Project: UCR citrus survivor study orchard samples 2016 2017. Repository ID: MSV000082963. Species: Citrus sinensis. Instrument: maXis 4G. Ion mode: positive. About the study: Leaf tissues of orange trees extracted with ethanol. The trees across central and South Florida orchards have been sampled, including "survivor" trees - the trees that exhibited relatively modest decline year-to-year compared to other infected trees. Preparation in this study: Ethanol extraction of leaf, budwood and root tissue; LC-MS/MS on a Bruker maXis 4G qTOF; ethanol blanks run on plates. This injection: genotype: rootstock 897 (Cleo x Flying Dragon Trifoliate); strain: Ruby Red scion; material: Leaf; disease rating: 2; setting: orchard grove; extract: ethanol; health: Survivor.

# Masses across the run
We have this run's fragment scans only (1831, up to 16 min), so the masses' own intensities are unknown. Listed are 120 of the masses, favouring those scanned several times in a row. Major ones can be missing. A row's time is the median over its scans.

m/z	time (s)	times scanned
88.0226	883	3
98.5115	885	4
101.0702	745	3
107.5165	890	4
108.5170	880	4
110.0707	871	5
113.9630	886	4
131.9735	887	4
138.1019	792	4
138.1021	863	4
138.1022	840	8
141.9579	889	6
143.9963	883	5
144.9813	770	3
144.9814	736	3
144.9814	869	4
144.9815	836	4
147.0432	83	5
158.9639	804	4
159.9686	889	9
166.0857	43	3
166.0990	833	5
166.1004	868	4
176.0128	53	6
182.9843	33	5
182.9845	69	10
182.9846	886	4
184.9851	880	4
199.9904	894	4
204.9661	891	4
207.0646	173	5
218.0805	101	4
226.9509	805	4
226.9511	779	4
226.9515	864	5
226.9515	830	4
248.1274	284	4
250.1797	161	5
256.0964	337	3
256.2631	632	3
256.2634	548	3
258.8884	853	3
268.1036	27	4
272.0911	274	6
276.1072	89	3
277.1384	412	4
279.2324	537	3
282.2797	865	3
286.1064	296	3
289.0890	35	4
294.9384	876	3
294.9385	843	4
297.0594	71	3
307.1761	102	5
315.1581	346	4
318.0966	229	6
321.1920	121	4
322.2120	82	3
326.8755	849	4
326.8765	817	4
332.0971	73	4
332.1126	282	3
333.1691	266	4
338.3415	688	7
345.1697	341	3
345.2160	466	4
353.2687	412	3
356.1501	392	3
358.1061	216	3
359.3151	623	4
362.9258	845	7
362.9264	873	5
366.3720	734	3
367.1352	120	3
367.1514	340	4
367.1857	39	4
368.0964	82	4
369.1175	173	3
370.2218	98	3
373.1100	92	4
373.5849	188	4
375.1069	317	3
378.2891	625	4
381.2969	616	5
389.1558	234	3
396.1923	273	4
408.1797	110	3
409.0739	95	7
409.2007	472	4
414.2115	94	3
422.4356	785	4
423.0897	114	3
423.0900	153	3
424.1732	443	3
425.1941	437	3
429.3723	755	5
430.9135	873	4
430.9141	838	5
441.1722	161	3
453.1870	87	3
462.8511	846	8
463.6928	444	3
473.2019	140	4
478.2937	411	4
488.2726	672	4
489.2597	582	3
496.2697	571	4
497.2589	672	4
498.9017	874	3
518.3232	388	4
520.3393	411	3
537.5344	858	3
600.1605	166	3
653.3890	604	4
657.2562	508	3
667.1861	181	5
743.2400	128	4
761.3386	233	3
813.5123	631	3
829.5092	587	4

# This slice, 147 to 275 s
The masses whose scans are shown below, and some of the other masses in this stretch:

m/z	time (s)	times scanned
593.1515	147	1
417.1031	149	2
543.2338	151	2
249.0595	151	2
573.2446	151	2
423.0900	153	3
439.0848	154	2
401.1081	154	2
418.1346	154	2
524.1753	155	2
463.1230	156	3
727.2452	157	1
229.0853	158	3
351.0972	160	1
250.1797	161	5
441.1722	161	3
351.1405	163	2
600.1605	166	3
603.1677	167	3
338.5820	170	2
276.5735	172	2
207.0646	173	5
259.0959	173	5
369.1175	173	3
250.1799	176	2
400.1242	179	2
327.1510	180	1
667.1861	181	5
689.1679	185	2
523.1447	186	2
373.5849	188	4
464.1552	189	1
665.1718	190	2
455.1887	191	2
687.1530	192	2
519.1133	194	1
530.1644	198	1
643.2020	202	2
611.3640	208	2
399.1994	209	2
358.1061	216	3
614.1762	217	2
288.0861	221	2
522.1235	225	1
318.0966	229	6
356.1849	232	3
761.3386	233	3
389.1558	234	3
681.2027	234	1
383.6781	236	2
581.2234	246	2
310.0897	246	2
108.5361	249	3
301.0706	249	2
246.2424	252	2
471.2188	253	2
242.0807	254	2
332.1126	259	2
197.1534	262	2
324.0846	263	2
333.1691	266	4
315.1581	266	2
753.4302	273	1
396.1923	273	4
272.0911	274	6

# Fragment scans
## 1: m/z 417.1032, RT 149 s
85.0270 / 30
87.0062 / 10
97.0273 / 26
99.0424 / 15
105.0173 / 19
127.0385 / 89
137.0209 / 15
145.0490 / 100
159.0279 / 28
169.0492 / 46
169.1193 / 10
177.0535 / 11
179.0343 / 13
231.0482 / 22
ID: Likely formula C17H20O12 ([M+H]+, ion C17H21O12+).
Peak formulas, by exact mass: 85.0270 = C4H5O2+; 87.0062 = C3H3O3+; 97.0273 = C5H5O2+; 105.0173 = C3H5O4+; 127.0385 = C6H7O3+; 145.0490 = C6H9O4+; 159.0279 = C6H7O5+; 169.0492 = C8H9O4+; 177.0535 = C10H9O3+; 179.0343 = C9H7O4+; 231.0482 = C9H11O7+

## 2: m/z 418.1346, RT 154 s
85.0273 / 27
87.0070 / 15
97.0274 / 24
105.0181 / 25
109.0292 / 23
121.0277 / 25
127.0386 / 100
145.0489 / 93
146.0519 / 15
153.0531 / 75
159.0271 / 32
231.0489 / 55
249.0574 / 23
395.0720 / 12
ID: Likely formula C17H20O11 ([M+NH4]+, ion C17H24NO11+).
Ranked candidates for C17H20O11 [M+NH4]+: 11% COC(=O)c1ccccc1OC1OC(COC(=O)CC(=O)O)C(O)C(O)C1O (in silico); 89% none of these
Peak formulas, by exact mass: 85.0273 = C4H5O2+; 87.0070 = C3H3O3+; 97.0274 = C5H5O2+; 105.0181 = C3H5O4+; 109.0292 = C6H5O2+; 121.0277 = C7H5O2+; 127.0386 = C6H7O3+; 145.0489 = C6H9O4+; 153.0531 = C8H9O3+; 231.0489 = C9H11O7+

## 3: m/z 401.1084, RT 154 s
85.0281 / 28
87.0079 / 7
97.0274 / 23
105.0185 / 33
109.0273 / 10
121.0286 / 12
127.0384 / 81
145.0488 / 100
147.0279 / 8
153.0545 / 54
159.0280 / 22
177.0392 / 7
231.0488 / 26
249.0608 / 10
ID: Appears at about the same time as scan 2, and together they fit one molecule, C17H20O11, as [M+NH4]+ there and [M+H]+ here. So this ion is probably C17H21O11+.
Ranked candidates for C17H20O11 [M+H]+: 18% COC(=O)c1ccccc1OC1OC(COC(=O)CC(=O)O)C(O)C(O)C1O (in silico); 82% none of these
Peak formulas, by exact mass: 85.0281 = C4H5O2+; 87.0079 = C3H3O3+; 97.0274 = C5H5O2+; 105.0185 = C3H5O4+; 109.0273 = C6H5O2+; 121.0286 = C7H5O2+; 127.0384 = C6H7O3+; 145.0488 = C6H9O4+; 147.0279 = C5H7O5+; 153.0545 = C8H9O3+; 159.0280 = C6H7O5+; 177.0392 = C6H9O6+; 231.0488 = C9H11O7+; 249.0608 = C9H13O8+

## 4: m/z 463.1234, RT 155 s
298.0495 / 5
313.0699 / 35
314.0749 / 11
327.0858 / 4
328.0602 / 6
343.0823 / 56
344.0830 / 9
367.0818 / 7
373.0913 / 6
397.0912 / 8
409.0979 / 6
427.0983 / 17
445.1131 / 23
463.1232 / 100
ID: Composition C22H23O11+; not identified further. Likely class: Flavonoids.
Peak formulas, by exact mass: 313.0699 = C17H13O6+; 327.0858 = C18H15O6+; 343.0823 = C18H15O7+; 367.0818 = C20H15O7+; 373.0913 = C19H17O8+; 397.0912 = C21H17O8+; 427.0983 = C22H19O9+; 445.1131 = C22H21O10+; 463.1232 = C22H23O11+ precursor

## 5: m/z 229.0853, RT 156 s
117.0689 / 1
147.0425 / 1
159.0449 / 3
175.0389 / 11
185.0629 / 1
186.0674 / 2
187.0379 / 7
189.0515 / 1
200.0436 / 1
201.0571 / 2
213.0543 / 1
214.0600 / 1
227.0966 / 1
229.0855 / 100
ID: Likely formula C14H12O3 ([M+H]+, ion C14H13O3+).
Ranked candidates for C14H12O3 [M+H]+: 19% Seselin, CC1(C)C=Cc2c(ccc3ccc(=O)oc23)O1; 11% Xanthyletin, CC1(C)C=Cc2cc3ccc(=O)oc3cc2O1; 70% none of these
Peak formulas, by exact mass: 117.0689 = C9H9+; 147.0425 = C9H7O2+; 159.0449 = C10H7O2+; 175.0389 = C10H7O3+; 187.0379 = C11H7O3+; 213.0543 = C13H9O3+; 229.0855 = C14H13O3+ precursor

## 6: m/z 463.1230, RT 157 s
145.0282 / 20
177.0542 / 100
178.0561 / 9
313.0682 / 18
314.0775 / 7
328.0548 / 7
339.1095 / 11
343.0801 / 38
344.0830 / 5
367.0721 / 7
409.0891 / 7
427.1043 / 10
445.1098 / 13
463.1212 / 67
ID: Composition C22H23O11+; not identified further.
Peak formulas, by exact mass: 145.0282 = C9H5O2+; 177.0542 = C10H9O3+; 313.0682 = C17H13O6+; 339.1095 = C16H19O8+; 343.0801 = C18H15O7+; 409.0891 = C22H17O8+; 427.1043 = C22H19O9+; 445.1098 = C22H21O10+; 463.1212 = C22H23O11+ precursor

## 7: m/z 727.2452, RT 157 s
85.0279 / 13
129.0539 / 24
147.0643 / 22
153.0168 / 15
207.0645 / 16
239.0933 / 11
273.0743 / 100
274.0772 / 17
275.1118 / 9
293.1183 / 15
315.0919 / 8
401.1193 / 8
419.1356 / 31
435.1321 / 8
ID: Likely formula C33H42O18 ([M+H]+, ion C33H43O18+). Likely class: Flavonoids.
Ranked candidates for C33H42O18 [M+H]+: 16% Naringin 6''-rhamnoside, CC1OC(OCC2OC(Oc3cc(O)c4c(c3)OC(c3ccc(O)cc3)CC4=O)C(OC3OC(C)C(O)C(O)C3O)C(O)C2O)C(O)C(O)C1O; 4% CC1OC(OC2C(OC3C(Oc4cc(O)c5c(c4)OC(c4ccc(O)cc4)CC5=O)OC(CO)C(O)C3O)OC(C)C(O)C2O)C(O)C(O)C1O (in silico); 80% none of these
Peak formulas, by exact mass: 85.0279 = C4H5O2+; 129.0539 = C6H9O3+; 147.0643 = C6H11O4+; 153.0168 = C7H5O4+; 207.0645 = C11H11O4+; 273.0743 = C15H13O5+; 275.1118 = C12H19O7+; 293.1183 = C19H17O3+; 315.0919 = C10H19O11+; 401.1193 = C21H21O8+; 435.1321 = C14H27O15+

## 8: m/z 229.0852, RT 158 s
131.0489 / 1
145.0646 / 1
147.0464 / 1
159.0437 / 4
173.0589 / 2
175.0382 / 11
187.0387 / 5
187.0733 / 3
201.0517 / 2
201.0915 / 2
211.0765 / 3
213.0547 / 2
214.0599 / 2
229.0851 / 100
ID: Likely formula C14H12O3 ([M+H]+, ion C14H13O3+).
Ranked candidates for C14H12O3 [M+H]+: 19% Seselin, CC1(C)C=Cc2c(ccc3ccc(=O)oc23)O1; 11% Xanthyletin, CC1(C)C=Cc2cc3ccc(=O)oc3cc2O1; 70% none of these
Peak formulas, by exact mass: 131.0489 = C9H7O+; 145.0646 = C10H9O+; 159.0437 = C10H7O2+; 173.0589 = C11H9O2+; 175.0382 = C10H7O3+; 187.0387 = C11H7O3+; 201.0915 = C13H13O2+; 211.0765 = C14H11O2+; 213.0547 = C13H9O3+; 229.0851 = C14H13O3+ precursor

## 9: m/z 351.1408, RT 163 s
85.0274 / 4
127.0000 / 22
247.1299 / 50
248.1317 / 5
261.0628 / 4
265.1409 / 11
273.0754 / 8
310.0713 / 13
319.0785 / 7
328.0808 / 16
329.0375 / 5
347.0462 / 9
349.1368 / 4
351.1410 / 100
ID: Likely formula C16H24O7 ([M+Na]+, ion C16H24NaO7+).
Peak formulas, by exact mass: 85.0274 = C4H5O2+; 127.0000 = C3H4NaO4+; 247.1299 = C13H20NaO3+; 265.1409 = C13H22NaO4+

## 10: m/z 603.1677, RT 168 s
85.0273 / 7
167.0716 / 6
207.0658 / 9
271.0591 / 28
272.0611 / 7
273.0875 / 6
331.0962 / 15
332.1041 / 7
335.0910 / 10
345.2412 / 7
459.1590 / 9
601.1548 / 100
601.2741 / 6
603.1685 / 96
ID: Best ion formula, uncertain: C27H32NaO14+.

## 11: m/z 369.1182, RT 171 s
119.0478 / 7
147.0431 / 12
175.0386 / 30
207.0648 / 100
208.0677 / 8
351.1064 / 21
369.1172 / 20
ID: Composition C17H21O9+; not identified further.
Peak formulas, by exact mass: 119.0478 = C8H7O+; 147.0431 = C9H7O2+; 175.0386 = C10H7O3+; 207.0648 = C11H11O4+; 351.1064 = C17H19O8+; 369.1172 = C17H21O9+ precursor

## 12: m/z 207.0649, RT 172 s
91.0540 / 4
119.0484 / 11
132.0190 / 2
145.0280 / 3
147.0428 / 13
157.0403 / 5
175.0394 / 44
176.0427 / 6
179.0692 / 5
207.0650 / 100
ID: Sinapic acid, COc1cc(C=CC(=O)O)cc(OC)c1O or a close isomer (C11H12O5, [M+H-H2O]+).
Ranked candidates for C11H12O5 [M+H-H2O]+: 41% Sinapic acid, COc1cc(C=CC(=O)O)cc(OC)c1O; 59% none of these
Peak formulas, by exact mass: 91.0540 = C7H7+; 119.0484 = C8H7O+; 145.0280 = C9H5O2+; 147.0428 = C9H7O2+; 175.0394 = C10H7O3+; 179.0692 = C10H11O3+; 207.0650 = C11H11O4+ precursor

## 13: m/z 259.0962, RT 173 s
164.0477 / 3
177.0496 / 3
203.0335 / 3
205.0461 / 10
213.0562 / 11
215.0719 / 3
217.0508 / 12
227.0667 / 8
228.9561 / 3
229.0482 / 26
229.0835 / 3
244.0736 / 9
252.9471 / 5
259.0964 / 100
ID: Composition C15H15O4+; not identified further.
Peak formulas, by exact mass: 203.0335 = C11H7O4+; 213.0562 = C13H9O3+; 217.0508 = C12H9O4+; 229.0482 = C13H9O4+; 259.0964 = C15H15O4+ precursor

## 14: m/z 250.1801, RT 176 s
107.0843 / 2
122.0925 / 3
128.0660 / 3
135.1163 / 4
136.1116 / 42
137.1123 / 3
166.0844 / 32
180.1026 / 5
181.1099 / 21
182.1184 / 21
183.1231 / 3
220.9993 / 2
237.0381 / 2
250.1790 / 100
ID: Likely formula C15H23NO2 ([M+H]+, ion C15H24NO2+). Likely class: Carboxylic acids and derivatives.
Peak formulas, by exact mass: 107.0843 = C8H11+; 135.1163 = C10H15+; 136.1116 = C9H14N+; 180.1026 = C10H14NO2+; 182.1184 = C10H16NO2+; 250.1790 = C15H24NO2+ precursor

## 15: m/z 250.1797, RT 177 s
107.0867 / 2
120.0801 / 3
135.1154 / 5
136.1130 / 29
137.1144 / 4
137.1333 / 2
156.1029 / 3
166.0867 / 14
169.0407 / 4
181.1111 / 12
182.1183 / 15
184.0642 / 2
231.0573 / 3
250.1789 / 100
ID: Likely formula C15H23NO2 ([M+H]+, ion C15H24NO2+).
Peak formulas, by exact mass: 107.0867 = C8H11+; 120.0801 = C8H10N+; 135.1154 = C10H15+; 136.1130 = C9H14N+; 137.1333 = C10H17+; 156.1029 = C8H14NO2+; 166.0867 = C9H12NO2+; 182.1183 = C10H16NO2+; 250.1789 = C15H24NO2+ precursor

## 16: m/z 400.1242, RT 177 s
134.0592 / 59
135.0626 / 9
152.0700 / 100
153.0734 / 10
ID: Likely formula C17H21NO10 ([M+H]+, ion C17H22NO10+).
Ranked candidates for C17H21NO10 [M+H]+: 14% CNc1ccccc1C(=O)OC1OC(COC(=O)CC(=O)O)C(O)C(O)C1O (in silico); 86% none of these
Peak formulas, by exact mass: 134.0592 = C8H8NO+; 152.0700 = C8H10NO2+

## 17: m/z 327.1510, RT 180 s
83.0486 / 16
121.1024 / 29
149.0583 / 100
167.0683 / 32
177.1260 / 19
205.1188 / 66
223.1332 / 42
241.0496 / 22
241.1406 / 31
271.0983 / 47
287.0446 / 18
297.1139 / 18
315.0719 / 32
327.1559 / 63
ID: Small ions: 121.1024 C9H13+.

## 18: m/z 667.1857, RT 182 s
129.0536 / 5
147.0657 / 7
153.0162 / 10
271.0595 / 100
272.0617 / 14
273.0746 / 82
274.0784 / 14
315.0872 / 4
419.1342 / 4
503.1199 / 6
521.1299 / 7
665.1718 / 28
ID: Likely formula C30H34O17 ([M+H]+, ion C30H35O17+). Likely class: Flavonoids.
Peak formulas, by exact mass: 129.0536 = C6H9O3+; 147.0657 = C6H11O4+; 271.0595 = C15H11O5+; 273.0746 = C15H13O5+; 315.0872 = C17H15O6+; 419.1342 = C21H23O9+; 521.1299 = C24H25O13+

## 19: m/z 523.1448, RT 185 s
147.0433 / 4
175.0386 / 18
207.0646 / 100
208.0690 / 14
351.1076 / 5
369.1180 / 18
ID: Likely formula C24H26O13 ([M+H]+, ion C24H27O13+).
Peak formulas, by exact mass: 147.0433 = C9H7O2+; 175.0386 = C10H7O3+; 207.0646 = C11H11O4+; 351.1076 = C17H19O8+; 369.1180 = C17H21O9+

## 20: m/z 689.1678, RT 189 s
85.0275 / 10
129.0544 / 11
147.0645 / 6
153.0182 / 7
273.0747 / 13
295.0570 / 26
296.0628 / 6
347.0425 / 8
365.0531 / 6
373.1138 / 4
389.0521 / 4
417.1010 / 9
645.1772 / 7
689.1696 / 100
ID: Elutes with scan 18, and the two masses fit one molecule, C30H34O17, as [M+H]+ there and [M+Na]+ here. That would make the ion C30H34NaO17+.
Ranked candidates for C30H34O17 [M+Na]+: 44% 6''-O-Malonylnaringin, CC1OC(OC2C(Oc3cc(O)c4c(c3)OC(c3ccc(O)cc3)CC4=O)OC(COC(=O)CC(=O)O)C(O)C2O)C(O)C(O)C1O; 56% none of these
Peak formulas, by exact mass: 85.0275 = C4H5O2+; 129.0544 = C6H9O3+; 147.0645 = C6H11O4+; 153.0182 = C7H5O4+; 295.0570 = C15H12NaO5+; 373.1138 = C16H21O10+; 645.1772 = C29H34NaO15+; 689.1696 = C30H34NaO17+ precursor

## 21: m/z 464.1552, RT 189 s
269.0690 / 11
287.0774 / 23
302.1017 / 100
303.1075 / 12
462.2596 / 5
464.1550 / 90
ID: Likely formula C22H25NO10 ([M+H]+, ion C22H26NO10+).
Peak formulas, by exact mass: 287.0774 = C12H15O8+; 302.1017 = C16H16NO5+; 464.1550 = C22H26NO10+ precursor

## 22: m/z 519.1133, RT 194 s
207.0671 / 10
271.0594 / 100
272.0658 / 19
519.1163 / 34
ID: Composition C24H23O13+; not identified further.
Peak formulas, by exact mass: 271.0594 = C15H11O5+; 519.1163 = C24H23O13+ precursor

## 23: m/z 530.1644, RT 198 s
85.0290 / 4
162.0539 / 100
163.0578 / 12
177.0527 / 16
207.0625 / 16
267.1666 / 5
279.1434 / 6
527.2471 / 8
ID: Likely formula C26H27NO11 ([M+H]+, ion C26H28NO11+). A better scan would help confirm this.
Peak formulas, by exact mass: 85.0290 = C4H5O2+; 162.0539 = C9H8NO2+

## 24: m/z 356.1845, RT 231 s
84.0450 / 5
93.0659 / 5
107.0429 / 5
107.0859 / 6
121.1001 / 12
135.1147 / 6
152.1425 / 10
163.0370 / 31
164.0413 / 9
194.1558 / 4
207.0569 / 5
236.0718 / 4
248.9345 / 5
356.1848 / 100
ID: Best ion formula, uncertain: C21H26NO4+.

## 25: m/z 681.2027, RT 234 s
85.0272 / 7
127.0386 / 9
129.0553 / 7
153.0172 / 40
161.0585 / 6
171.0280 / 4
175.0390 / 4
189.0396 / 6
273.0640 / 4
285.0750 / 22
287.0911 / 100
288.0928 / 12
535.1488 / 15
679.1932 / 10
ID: Likely formula C31H36O17 ([M+H]+, ion C31H37O17+). Likely class: Flavonoids.
Ranked candidates for C31H36O17 [M+H]+: 14% COc1ccc(C2CC(=O)c3c(O)cc(OC4OC(COC(=O)CC(=O)O)C(O)C(O)C4OC4OC(C)C(O)C(O)C4O)cc3O2)cc1 (in silico); 86% none of these
Peak formulas, by exact mass: 85.0272 = C4H5O2+; 127.0386 = C6H7O3+; 129.0553 = C6H9O3+; 153.0172 = C7H5O4+; 161.0585 = C10H9O2+; 171.0280 = C7H7O5+; 175.0390 = C10H7O3+; 189.0396 = C7H9O6+; 285.0750 = C16H13O5+; 287.0911 = C16H15O5+

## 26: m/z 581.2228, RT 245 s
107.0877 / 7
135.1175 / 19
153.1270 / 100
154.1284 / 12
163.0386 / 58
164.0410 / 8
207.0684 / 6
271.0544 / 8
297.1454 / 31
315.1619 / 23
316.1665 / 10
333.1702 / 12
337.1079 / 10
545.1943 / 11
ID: Likely formula C28H36O13 ([M+H]+, ion C28H37O13+).
Peak formulas, by exact mass: 135.1175 = C10H15+; 153.1270 = C10H17O+; 163.0386 = C9H7O3+; 297.1454 = C19H21O3+; 315.1619 = C12H27O9+; 333.1702 = C19H25O5+

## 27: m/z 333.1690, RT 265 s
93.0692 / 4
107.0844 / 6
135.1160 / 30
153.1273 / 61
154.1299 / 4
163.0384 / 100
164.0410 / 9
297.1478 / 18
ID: Composition C19H25O5+; not identified further.
Peak formulas, by exact mass: 93.0692 = C7H9+; 107.0844 = C8H11+; 135.1160 = C10H15+; 153.1273 = C10H17O+; 163.0384 = C9H7O3+; 297.1478 = C19H21O3+

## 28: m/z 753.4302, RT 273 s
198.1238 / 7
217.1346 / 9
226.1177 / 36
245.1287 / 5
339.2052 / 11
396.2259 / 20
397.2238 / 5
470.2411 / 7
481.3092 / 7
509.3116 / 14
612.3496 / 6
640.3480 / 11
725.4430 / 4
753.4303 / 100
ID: Likely formula C38H56N8O8 ([M+H]+, ion C38H57N8O8+). Likely class: Carboxylic acids and derivatives.
Peak formulas, by exact mass: 198.1238 = C9H16N3O2+; 217.1346 = C13H17N2O+; 226.1177 = C10H16N3O3+; 245.1287 = C14H17N2O2+; 753.4303 = C38H57N8O8+ precursor

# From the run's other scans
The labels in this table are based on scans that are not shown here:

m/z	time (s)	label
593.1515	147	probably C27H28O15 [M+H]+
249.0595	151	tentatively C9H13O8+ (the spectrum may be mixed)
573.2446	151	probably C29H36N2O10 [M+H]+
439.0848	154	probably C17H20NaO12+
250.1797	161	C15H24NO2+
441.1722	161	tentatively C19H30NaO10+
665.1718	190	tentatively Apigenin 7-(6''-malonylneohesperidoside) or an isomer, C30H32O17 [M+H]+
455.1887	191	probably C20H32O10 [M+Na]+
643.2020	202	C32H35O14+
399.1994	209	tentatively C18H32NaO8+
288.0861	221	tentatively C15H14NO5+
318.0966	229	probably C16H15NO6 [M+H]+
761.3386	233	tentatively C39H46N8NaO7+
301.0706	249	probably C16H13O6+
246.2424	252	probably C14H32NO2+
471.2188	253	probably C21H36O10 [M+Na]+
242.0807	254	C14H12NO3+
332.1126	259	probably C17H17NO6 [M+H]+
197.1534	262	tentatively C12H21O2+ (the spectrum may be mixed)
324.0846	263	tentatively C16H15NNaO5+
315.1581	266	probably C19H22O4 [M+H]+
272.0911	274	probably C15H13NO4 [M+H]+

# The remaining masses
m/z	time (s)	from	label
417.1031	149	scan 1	probably C17H20O12 [M+H]+
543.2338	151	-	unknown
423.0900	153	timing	probably [M+Na]+ of the molecule that gives 401.1081 (C17H20O11)
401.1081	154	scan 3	probably C17H20O11 [M+H]+
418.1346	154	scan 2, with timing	probably [M+NH4]+ of the molecule that gives 401.1081 (C17H20O11)
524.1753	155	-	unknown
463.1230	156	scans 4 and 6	C22H23O11+
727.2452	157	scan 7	probably C33H42O18 [M+H]+
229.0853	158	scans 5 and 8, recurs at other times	probably C14H12O3 [M+H]+ (perhaps background, or a peak's tail)
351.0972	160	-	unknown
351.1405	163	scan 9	probably C16H24O7 [M+Na]+
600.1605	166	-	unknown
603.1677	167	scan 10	tentatively C27H32NaO14+
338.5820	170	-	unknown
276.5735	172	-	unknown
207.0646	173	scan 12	Sinapic acid or an isomer, C11H12O5 [M+H-H2O]+
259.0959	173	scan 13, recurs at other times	C15H15O4+ (perhaps background, or a peak's tail)
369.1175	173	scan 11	C17H21O9+
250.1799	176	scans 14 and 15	probably C15H23NO2 [M+H]+
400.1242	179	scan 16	probably C17H21NO10 [M+H]+
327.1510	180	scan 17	unknown
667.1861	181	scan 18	probably C30H34O17 [M+H]+
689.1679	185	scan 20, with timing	probably [M+Na]+ of the molecule that gives 667.1861 (C30H34O17)
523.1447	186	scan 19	probably C24H26O13 [M+H]+
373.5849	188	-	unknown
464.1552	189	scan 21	probably C22H25NO10 [M+H]+
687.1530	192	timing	probably [M+Na]+ of the molecule that gives 665.1718 (tentatively Apigenin 7-(6''-malonylneohesperidoside) or an isomer)
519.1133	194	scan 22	C24H23O13+
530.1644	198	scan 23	probably C26H27NO11 [M+H]+
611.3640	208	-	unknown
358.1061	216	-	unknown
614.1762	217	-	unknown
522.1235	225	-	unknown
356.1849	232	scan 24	tentatively C21H26NO4+
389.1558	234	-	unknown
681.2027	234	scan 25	probably C31H36O17 [M+H]+
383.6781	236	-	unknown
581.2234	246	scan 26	probably C28H36O13 [M+H]+
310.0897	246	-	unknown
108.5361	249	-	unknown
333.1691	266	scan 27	C19H25O5+
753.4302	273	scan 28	probably C38H56N8O8 [M+H]+
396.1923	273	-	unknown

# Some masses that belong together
- At 154 s, 3 masses probably come from one molecule, C17H20O11: 401.1081 [M+H]+, 423.0900 [M+Na]+ and 418.1346 [M+NH4]+.
- At 181 s, 2 masses probably come from one molecule, C30H34O17: 667.1861 [M+H]+ and 689.1679 [M+Na]+.
- At 190 s, 2 masses probably come from one molecule, tentatively Apigenin 7-(6''-malonylneohesperidoside) or an isomer (C30H32O17): 665.1718 [M+H]+ and 687.1530 [M+Na]+.